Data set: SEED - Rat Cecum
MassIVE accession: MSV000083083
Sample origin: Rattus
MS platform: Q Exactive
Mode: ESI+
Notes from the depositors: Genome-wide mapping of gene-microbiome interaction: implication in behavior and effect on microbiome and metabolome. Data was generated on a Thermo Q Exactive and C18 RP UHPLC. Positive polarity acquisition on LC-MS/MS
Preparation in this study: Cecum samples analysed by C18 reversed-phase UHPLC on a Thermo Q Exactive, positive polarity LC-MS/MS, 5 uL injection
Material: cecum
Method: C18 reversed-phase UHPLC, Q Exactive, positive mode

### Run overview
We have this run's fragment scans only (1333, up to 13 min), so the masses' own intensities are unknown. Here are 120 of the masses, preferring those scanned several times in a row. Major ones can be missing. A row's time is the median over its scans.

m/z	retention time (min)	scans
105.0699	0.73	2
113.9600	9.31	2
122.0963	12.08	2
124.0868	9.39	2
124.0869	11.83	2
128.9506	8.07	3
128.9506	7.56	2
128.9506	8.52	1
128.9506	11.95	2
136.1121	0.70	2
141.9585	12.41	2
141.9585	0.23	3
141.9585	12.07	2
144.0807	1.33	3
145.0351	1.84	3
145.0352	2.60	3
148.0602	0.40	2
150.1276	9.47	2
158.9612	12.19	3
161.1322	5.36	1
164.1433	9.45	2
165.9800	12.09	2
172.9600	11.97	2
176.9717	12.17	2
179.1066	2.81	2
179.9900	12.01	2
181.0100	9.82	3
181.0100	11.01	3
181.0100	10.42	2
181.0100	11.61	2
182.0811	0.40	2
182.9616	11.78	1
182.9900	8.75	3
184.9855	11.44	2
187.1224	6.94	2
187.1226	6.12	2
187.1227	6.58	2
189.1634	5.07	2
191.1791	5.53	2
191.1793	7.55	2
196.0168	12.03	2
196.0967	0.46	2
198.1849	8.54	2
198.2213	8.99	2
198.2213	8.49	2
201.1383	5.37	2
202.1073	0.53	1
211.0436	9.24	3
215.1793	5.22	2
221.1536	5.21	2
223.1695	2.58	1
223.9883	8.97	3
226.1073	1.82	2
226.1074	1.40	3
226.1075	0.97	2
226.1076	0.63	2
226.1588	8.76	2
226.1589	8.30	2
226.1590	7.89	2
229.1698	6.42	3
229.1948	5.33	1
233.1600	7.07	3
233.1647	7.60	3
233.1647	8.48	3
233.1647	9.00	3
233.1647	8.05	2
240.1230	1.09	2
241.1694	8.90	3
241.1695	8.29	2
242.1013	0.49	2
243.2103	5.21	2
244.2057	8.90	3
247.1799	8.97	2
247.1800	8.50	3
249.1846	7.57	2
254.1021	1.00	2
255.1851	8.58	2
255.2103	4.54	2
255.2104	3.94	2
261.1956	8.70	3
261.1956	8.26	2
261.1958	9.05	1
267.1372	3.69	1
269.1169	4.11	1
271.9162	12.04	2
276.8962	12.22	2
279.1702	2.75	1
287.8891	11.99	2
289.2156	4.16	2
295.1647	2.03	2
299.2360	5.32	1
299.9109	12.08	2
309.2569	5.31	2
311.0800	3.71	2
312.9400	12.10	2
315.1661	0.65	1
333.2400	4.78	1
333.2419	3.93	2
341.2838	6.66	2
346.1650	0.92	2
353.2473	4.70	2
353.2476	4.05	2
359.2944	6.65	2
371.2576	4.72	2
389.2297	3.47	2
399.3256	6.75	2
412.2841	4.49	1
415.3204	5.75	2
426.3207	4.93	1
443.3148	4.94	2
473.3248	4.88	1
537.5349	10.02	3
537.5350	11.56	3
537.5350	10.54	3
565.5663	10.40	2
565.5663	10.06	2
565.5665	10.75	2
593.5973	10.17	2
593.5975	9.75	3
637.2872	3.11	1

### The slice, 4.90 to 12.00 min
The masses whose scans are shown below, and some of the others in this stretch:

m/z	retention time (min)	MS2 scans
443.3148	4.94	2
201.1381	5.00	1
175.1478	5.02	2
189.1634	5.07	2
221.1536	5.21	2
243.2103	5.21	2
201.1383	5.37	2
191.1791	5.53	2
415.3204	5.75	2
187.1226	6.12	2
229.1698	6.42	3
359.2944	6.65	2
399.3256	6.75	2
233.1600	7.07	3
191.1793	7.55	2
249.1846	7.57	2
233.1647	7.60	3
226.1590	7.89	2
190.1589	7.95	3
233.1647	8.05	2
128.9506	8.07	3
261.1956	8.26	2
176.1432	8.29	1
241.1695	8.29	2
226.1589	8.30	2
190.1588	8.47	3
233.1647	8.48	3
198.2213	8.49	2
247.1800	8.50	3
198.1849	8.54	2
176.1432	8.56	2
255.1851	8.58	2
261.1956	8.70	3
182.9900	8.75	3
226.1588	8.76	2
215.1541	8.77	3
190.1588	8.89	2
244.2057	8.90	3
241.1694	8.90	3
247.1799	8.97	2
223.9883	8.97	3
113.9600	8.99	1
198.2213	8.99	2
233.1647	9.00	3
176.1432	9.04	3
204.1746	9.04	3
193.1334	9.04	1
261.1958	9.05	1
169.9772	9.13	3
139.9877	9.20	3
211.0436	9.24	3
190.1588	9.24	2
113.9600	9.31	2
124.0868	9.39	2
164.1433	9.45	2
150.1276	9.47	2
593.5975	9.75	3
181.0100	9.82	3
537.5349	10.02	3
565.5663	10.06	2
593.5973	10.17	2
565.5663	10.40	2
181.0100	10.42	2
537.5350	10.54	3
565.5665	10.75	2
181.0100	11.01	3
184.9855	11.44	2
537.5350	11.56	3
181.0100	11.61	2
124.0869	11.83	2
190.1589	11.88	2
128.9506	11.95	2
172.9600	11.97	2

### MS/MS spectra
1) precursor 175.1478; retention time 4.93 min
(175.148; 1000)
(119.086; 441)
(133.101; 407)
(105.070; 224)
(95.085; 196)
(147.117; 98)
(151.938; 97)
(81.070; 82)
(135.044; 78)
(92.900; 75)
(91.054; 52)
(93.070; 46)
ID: Ion formula C13H19+; adduct and structure open.
Peaks: 175.148 C13H19+ (precursor); 147.117 C11H15+ (loss of C2H4); 133.101 C10H13+ (loss of C3H6); 119.086 C9H11+ (loss of C4H8); 105.070 C8H9+ (loss of C5H10); 95.085 C7H11+ (loss of C6H8); 93.070 C7H9+ (loss of C6H10); 91.054 C7H7+ (loss of C6H12); 81.070 C6H9+ (loss of C7H10)

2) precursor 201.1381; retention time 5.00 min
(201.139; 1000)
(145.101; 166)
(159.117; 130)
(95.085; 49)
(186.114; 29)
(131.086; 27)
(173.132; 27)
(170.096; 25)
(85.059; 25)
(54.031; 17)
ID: Ion C13H17N2+, likely [M+H]+ of C13H16N2; structure open.
Peaks: 201.139 C13H17N2+ (precursor); 186.114 C12H14N2+•; 170.096 C12H12N+ (loss of CH5N); 159.117 C12H15+ (loss of CH2N2); 145.101 C11H13+ (loss of C2H4N2); 131.086 C10H11+ (loss of C3H6N2); 95.085 C7H11+

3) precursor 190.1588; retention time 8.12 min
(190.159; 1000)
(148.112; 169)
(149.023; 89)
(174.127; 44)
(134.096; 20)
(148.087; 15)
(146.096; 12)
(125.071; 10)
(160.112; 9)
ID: Ion formula C13H20N+; adduct and structure open.
Peaks: 190.159 C13H20N+ (precursor); 174.127 C12H16N+ (loss of CH4); 160.112 C11H14N+ (loss of C2H6); 148.112 C10H14N+ (loss of C3H6); 146.096 C10H12N+ (loss of C3H8); 134.096 C9H12N+ (loss of C4H8)

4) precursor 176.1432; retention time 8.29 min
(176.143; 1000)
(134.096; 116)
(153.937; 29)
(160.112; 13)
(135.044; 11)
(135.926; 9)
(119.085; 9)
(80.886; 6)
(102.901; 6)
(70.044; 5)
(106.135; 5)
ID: Ion formula C12H18N+; adduct and structure open.
Peaks: 176.143 C12H18N+ (precursor); 160.112 C11H14N+ (loss of CH4); 134.096 C9H12N+ (loss of C3H6); 119.085 C9H11+ (loss of C3H7N)

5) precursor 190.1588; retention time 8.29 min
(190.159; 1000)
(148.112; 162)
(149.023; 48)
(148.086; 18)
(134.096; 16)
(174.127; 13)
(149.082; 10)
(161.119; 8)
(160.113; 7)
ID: Ion formula C13H20N+; adduct and structure open.
Peaks: 190.159 C13H20N+ (precursor); 174.127 C12H16N+ (loss of CH4); 160.113 C11H14N+ (loss of C2H6); 148.112 C10H14N+ (loss of C3H6); 134.096 C9H12N+ (loss of C4H8)

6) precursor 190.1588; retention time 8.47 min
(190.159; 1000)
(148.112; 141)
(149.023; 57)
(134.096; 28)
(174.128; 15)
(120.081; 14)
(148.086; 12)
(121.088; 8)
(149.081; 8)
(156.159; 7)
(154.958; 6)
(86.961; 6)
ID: Ion formula C13H20N+; adduct and structure open.
Peaks: 190.159 C13H20N+ (precursor); 174.128 C12H16N+ (loss of CH4); 148.112 C10H14N+ (loss of C3H6); 134.096 C9H12N+ (loss of C4H8); 120.081 C8H10N+ (loss of C5H10)

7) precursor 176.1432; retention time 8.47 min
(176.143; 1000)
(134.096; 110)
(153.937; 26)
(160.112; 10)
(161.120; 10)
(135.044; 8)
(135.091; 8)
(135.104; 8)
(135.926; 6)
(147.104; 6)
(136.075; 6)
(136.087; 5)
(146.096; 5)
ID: Ion formula C12H18N+; adduct and structure open.
Peaks: 176.143 C12H18N+ (precursor); 160.112 C11H14N+ (loss of CH4); 146.096 C10H12N+ (loss of C2H6); 134.096 C9H12N+ (loss of C3H6)

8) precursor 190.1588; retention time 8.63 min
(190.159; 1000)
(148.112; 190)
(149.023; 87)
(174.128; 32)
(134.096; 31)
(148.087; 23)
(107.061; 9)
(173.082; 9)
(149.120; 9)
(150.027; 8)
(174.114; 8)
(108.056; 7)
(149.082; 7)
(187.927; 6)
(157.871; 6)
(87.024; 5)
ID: Ion formula C13H20N+; adduct and structure open.
Peaks: 190.159 C13H20N+ (precursor); 174.128 C12H16N+ (loss of CH4); 148.112 C10H14N+ (loss of C3H6); 134.096 C9H12N+ (loss of C4H8)

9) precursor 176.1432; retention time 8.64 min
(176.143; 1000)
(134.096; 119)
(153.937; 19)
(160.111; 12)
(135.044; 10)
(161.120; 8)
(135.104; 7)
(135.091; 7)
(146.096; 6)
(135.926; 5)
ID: Ion formula C12H18N+; adduct and structure open.
Peaks: 176.143 C12H18N+ (precursor); 160.111 C11H14N+ (loss of CH4); 146.096 C10H12N+ (loss of C2H6); 134.096 C9H12N+ (loss of C3H6)

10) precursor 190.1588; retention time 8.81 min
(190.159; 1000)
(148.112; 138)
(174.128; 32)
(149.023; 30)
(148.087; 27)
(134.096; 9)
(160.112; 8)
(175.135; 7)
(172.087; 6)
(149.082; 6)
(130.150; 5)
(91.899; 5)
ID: Ion formula C13H20N+; adduct and structure open.
Peaks: 190.159 C13H20N+ (precursor); 174.128 C12H16N+ (loss of CH4); 160.112 C11H14N+ (loss of C2H6); 148.112 C10H14N+ (loss of C3H6); 134.096 C9H12N+ (loss of C4H8)

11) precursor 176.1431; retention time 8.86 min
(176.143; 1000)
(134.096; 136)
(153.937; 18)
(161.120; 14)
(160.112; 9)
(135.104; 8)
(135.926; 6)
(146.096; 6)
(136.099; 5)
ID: Ion formula C12H18N+; adduct and structure open.
Peaks: 176.143 C12H18N+ (precursor); 160.112 C11H14N+ (loss of CH4); 146.096 C10H12N+ (loss of C2H6); 134.096 C9H12N+ (loss of C3H6)

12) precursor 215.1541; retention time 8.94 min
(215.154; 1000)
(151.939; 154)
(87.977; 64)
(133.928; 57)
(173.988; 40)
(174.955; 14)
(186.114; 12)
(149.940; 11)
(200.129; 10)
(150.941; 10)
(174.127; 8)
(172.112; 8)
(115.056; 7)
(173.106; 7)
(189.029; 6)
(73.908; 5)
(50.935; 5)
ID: Likely inorganic or metal-containing ion.

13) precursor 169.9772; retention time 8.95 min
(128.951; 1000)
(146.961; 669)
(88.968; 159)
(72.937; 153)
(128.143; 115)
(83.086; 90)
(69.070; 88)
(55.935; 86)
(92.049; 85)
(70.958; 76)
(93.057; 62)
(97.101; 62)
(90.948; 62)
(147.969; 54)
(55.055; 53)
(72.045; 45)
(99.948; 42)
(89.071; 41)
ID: Likely inorganic or metal-containing ion.

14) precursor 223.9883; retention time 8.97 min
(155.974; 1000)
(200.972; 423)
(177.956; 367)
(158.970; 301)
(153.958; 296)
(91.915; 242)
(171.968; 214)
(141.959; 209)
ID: Likely inorganic or metal-containing ion.

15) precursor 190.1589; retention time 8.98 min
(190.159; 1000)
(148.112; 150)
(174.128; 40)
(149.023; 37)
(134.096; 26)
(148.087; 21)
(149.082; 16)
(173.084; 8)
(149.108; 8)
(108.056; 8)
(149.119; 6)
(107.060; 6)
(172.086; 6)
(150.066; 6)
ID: Ion formula C13H20N+; adduct and structure open.
Peaks: 190.159 C13H20N+ (precursor); 174.128 C12H16N+ (loss of CH4); 148.112 C10H14N+ (loss of C3H6); 134.096 C9H12N+ (loss of C4H8)

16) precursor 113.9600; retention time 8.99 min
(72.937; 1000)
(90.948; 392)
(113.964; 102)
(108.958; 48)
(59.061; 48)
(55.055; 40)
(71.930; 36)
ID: Likely inorganic or metal-containing ion.

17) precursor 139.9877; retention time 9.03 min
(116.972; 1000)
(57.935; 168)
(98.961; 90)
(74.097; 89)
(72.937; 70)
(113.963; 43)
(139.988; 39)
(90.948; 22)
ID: Likely nickel adduct ion: NiC4H6N2+.

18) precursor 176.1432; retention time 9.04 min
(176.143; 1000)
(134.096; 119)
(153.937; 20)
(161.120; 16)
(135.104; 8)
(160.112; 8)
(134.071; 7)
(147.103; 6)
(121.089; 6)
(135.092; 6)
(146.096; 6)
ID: Ion formula C12H18N+; adduct and structure open.
Peaks: 176.143 C12H18N+ (precursor); 161.120 C11H15N+•; 160.112 C11H14N+ (loss of CH4); 146.096 C10H12N+ (loss of C2H6); 134.096 C9H12N+ (loss of C3H6)

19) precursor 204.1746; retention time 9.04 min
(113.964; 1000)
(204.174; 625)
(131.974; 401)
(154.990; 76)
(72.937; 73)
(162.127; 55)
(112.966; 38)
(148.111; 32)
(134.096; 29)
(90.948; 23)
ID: Ion formula probably C14H22N+. The call may need more than this one scan. Much of the strong signal is not assigned to this ion.

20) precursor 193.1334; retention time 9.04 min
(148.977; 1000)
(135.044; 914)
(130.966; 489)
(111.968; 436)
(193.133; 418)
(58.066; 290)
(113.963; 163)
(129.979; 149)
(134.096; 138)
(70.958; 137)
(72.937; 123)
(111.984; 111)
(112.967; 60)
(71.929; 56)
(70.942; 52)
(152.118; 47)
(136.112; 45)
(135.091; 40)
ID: Ion formula probably C11H17N2O+. This scan alone may not settle the call. Much of the strong signal is not assigned to this ion.

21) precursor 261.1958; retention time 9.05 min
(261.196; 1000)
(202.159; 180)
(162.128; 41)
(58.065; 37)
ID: Ion C16H25N2O+, likely [M+H]+ of C16H24N2O; structure open.
Possible structures for C16H24N2O [M+H]+ (probability): CC(=NO)C(C)(C)N1CCC(c2ccccc2)CC1: 0.07; N-(1,2,5-trimethyl-4-phenylpiperidin-4-yl)acetamide, CC(=O)NC1(c2ccccc2)CC(C)N(C)CC1C: 0.03; none of these: 0.90
Peaks: 261.196 C16H25N2O+ (precursor); 202.159 C14H20N+ (loss of C2H5NO); 162.128 C11H16N+ (loss of C5H9NO); 58.065 C3H8N+

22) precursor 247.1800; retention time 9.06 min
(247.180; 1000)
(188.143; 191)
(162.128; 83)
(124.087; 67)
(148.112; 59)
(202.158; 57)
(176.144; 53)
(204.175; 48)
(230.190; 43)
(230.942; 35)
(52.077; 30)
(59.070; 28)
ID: Ion formula C15H23N2O+; adduct and structure open.
Possible structures for C15H22N2O [M+H]+ (probability): Sophocarpine, O=C1C=CCC2C3CCCN4CCCC(CN12)C34: 0.18; CC(=O)NCCCCNCC=Cc1ccccc1: 0.08; none of these: 0.74
Peaks: 247.180 C15H23N2O+ (precursor); 204.175 C14H22N+ (loss of HNCO); 202.158 C14H20N+ (loss of CH3NO); 188.143 C13H18N+ (loss of C2H5NO); 176.144 C12H18N+ (loss of C3H5NO); 162.128 C11H16N+ (loss of C4H7NO); 148.112 C10H14N+ (loss of C5H9NO)

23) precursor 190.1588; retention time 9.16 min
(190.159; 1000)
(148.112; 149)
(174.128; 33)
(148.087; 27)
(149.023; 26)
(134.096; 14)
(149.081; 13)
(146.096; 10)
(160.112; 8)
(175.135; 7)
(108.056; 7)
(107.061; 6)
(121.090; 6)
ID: Ion formula C13H20N+; adduct and structure open.
Peaks: 190.159 C13H20N+ (precursor); 174.128 C12H16N+ (loss of CH4); 160.112 C11H14N+ (loss of C2H6); 148.112 C10H14N+ (loss of C3H6); 146.096 C10H12N+ (loss of C3H8); 134.096 C9H12N+ (loss of C4H8)

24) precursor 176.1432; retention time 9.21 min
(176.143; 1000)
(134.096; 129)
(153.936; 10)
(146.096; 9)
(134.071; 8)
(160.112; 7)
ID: Ion formula C12H18N+; adduct and structure open.
Peaks: 176.143 C12H18N+ (precursor); 160.112 C11H14N+ (loss of CH4); 146.096 C10H12N+ (loss of C2H6); 134.096 C9H12N+ (loss of C3H6)

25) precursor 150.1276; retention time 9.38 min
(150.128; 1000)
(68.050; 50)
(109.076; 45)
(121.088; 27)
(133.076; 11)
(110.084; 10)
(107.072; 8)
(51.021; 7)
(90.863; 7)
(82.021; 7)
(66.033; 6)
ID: Ion formula C10H16N+; adduct and structure open.
Peaks: 150.128 C10H16N+ (precursor); 121.088 C8H11N+•; 107.072 C7H9N+•; 68.050 C4H6N+ (loss of C6H10); 66.033 C4H4N+ (loss of C6H12)

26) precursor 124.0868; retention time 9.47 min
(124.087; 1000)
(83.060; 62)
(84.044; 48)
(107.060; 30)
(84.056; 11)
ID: Ion formula C6H10N3+; adduct and structure open.
Peaks: 124.087 C6H10N3+ (precursor); 107.060 C6H7N2+ (loss of NH3); 84.056 C3H6N3+ (loss of C3H4); 83.060 C4H7N2+ (loss of C2H3N)

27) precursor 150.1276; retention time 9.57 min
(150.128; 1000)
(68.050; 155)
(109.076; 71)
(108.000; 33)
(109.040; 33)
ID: Ion formula C10H16N+; adduct and structure open.
Peaks: 150.128 C10H16N+ (precursor); 68.050 C4H6N+ (loss of C6H10)

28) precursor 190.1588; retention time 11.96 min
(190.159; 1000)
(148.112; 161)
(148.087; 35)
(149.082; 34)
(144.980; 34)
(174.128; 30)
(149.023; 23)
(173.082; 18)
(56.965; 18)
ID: Ion formula C13H20N+; adduct and structure open.
Possible structures for C13H19N [M+H]+ (probability): 3,3-dimethyl-6-propan-2-yl-1,2-dihydroindole, CC(C)c1ccc2c(c1)NCC2(C)C: 0.04; 2-methyl-8-propan-2-yl-1,2,3,4-tetrahydroquinoline, CC1CCc2cccc(C(C)C)c2N1: 0.04; 3,3-dimethyl-7-propan-2-yl-1,2-dihydroindole, CC(C)c1cccc2c1NCC2(C)C: 0.04; none of these: 0.88
Peaks: 190.159 C13H20N+ (precursor); 174.128 C12H16N+ (loss of CH4); 148.112 C10H14N+ (loss of C3H6)

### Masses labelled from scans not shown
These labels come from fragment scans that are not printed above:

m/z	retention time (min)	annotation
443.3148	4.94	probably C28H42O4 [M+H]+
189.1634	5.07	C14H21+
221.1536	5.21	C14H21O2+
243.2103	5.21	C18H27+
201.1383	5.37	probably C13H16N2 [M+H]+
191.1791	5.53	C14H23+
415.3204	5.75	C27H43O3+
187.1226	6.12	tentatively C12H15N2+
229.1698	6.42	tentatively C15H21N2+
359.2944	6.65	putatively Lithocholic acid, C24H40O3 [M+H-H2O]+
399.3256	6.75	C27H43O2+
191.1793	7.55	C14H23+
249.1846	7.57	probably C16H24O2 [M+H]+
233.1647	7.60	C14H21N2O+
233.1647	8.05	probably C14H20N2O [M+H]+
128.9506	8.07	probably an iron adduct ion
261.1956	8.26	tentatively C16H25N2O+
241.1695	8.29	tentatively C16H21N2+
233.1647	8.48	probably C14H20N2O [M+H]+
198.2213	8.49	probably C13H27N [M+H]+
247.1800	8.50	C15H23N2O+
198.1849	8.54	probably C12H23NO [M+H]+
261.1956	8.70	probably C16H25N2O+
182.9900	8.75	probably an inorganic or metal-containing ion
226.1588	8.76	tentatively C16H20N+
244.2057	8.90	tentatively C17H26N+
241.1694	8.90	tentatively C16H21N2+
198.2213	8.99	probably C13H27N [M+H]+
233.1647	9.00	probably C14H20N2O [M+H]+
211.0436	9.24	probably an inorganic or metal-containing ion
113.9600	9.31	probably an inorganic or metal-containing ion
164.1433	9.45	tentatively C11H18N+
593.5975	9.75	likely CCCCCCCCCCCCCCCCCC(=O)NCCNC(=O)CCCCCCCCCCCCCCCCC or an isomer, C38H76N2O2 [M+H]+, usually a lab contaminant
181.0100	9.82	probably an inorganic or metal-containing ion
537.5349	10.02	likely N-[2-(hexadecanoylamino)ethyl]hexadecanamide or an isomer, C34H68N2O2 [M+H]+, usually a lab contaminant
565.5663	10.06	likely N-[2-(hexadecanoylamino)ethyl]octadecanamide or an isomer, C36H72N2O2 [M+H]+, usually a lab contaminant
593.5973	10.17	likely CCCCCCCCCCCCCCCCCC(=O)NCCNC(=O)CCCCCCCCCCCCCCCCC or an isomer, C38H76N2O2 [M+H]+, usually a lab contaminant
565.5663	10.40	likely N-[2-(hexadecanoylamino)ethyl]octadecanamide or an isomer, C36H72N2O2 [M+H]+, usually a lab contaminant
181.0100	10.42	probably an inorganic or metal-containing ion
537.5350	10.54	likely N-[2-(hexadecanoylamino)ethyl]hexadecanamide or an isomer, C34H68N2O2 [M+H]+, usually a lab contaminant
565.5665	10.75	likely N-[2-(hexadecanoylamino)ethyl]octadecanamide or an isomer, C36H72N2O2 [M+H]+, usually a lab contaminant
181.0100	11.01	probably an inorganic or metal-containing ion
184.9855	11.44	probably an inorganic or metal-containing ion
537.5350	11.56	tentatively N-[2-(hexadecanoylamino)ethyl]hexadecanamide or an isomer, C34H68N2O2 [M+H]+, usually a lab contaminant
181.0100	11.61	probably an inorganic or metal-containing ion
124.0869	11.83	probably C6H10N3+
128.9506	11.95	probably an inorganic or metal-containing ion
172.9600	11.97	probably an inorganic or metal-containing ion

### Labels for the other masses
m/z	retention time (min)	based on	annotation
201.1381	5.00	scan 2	probably C13H16N2 [M+H]+
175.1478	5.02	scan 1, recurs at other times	C13H19+ (perhaps background, or a peak's tail)
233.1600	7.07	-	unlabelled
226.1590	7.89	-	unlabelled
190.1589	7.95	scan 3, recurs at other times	C13H20N+ (perhaps background, or a peak's tail)
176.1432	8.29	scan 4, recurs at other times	C12H18N+ (perhaps background, or a peak's tail)
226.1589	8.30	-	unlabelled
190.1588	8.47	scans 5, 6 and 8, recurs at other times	C13H20N+ (perhaps background, or a peak's tail)
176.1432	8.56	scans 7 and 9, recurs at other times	C12H18N+ (perhaps background, or a peak's tail)
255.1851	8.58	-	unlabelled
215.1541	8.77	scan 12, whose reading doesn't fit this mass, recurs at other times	unlabelled (perhaps background, or a peak's tail)
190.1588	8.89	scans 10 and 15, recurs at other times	C13H20N+ (perhaps background, or a peak's tail)
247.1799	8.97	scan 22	C15H23N2O+
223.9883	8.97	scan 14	probably an inorganic or metal-containing ion
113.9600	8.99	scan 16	probably an inorganic or metal-containing ion
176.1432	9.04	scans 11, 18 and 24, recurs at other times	C12H18N+ (perhaps background, or a peak's tail)
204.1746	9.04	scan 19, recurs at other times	tentatively C14H22N+ (the spectrum may be mixed) (perhaps background, or a peak's tail)
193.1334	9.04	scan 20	tentatively C11H17N2O+ (the spectrum may be mixed)
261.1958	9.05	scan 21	probably C16H24N2O [M+H]+
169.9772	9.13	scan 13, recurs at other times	probably an inorganic or metal-containing ion (perhaps background, or a peak's tail)
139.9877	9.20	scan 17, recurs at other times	probably a nickel adduct ion (perhaps background, or a peak's tail)
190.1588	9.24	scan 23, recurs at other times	C13H20N+ (perhaps background, or a peak's tail)
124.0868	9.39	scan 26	C6H10N3+
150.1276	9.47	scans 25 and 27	C10H16N+
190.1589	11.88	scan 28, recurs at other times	C13H20N+ (perhaps background, or a peak's tail)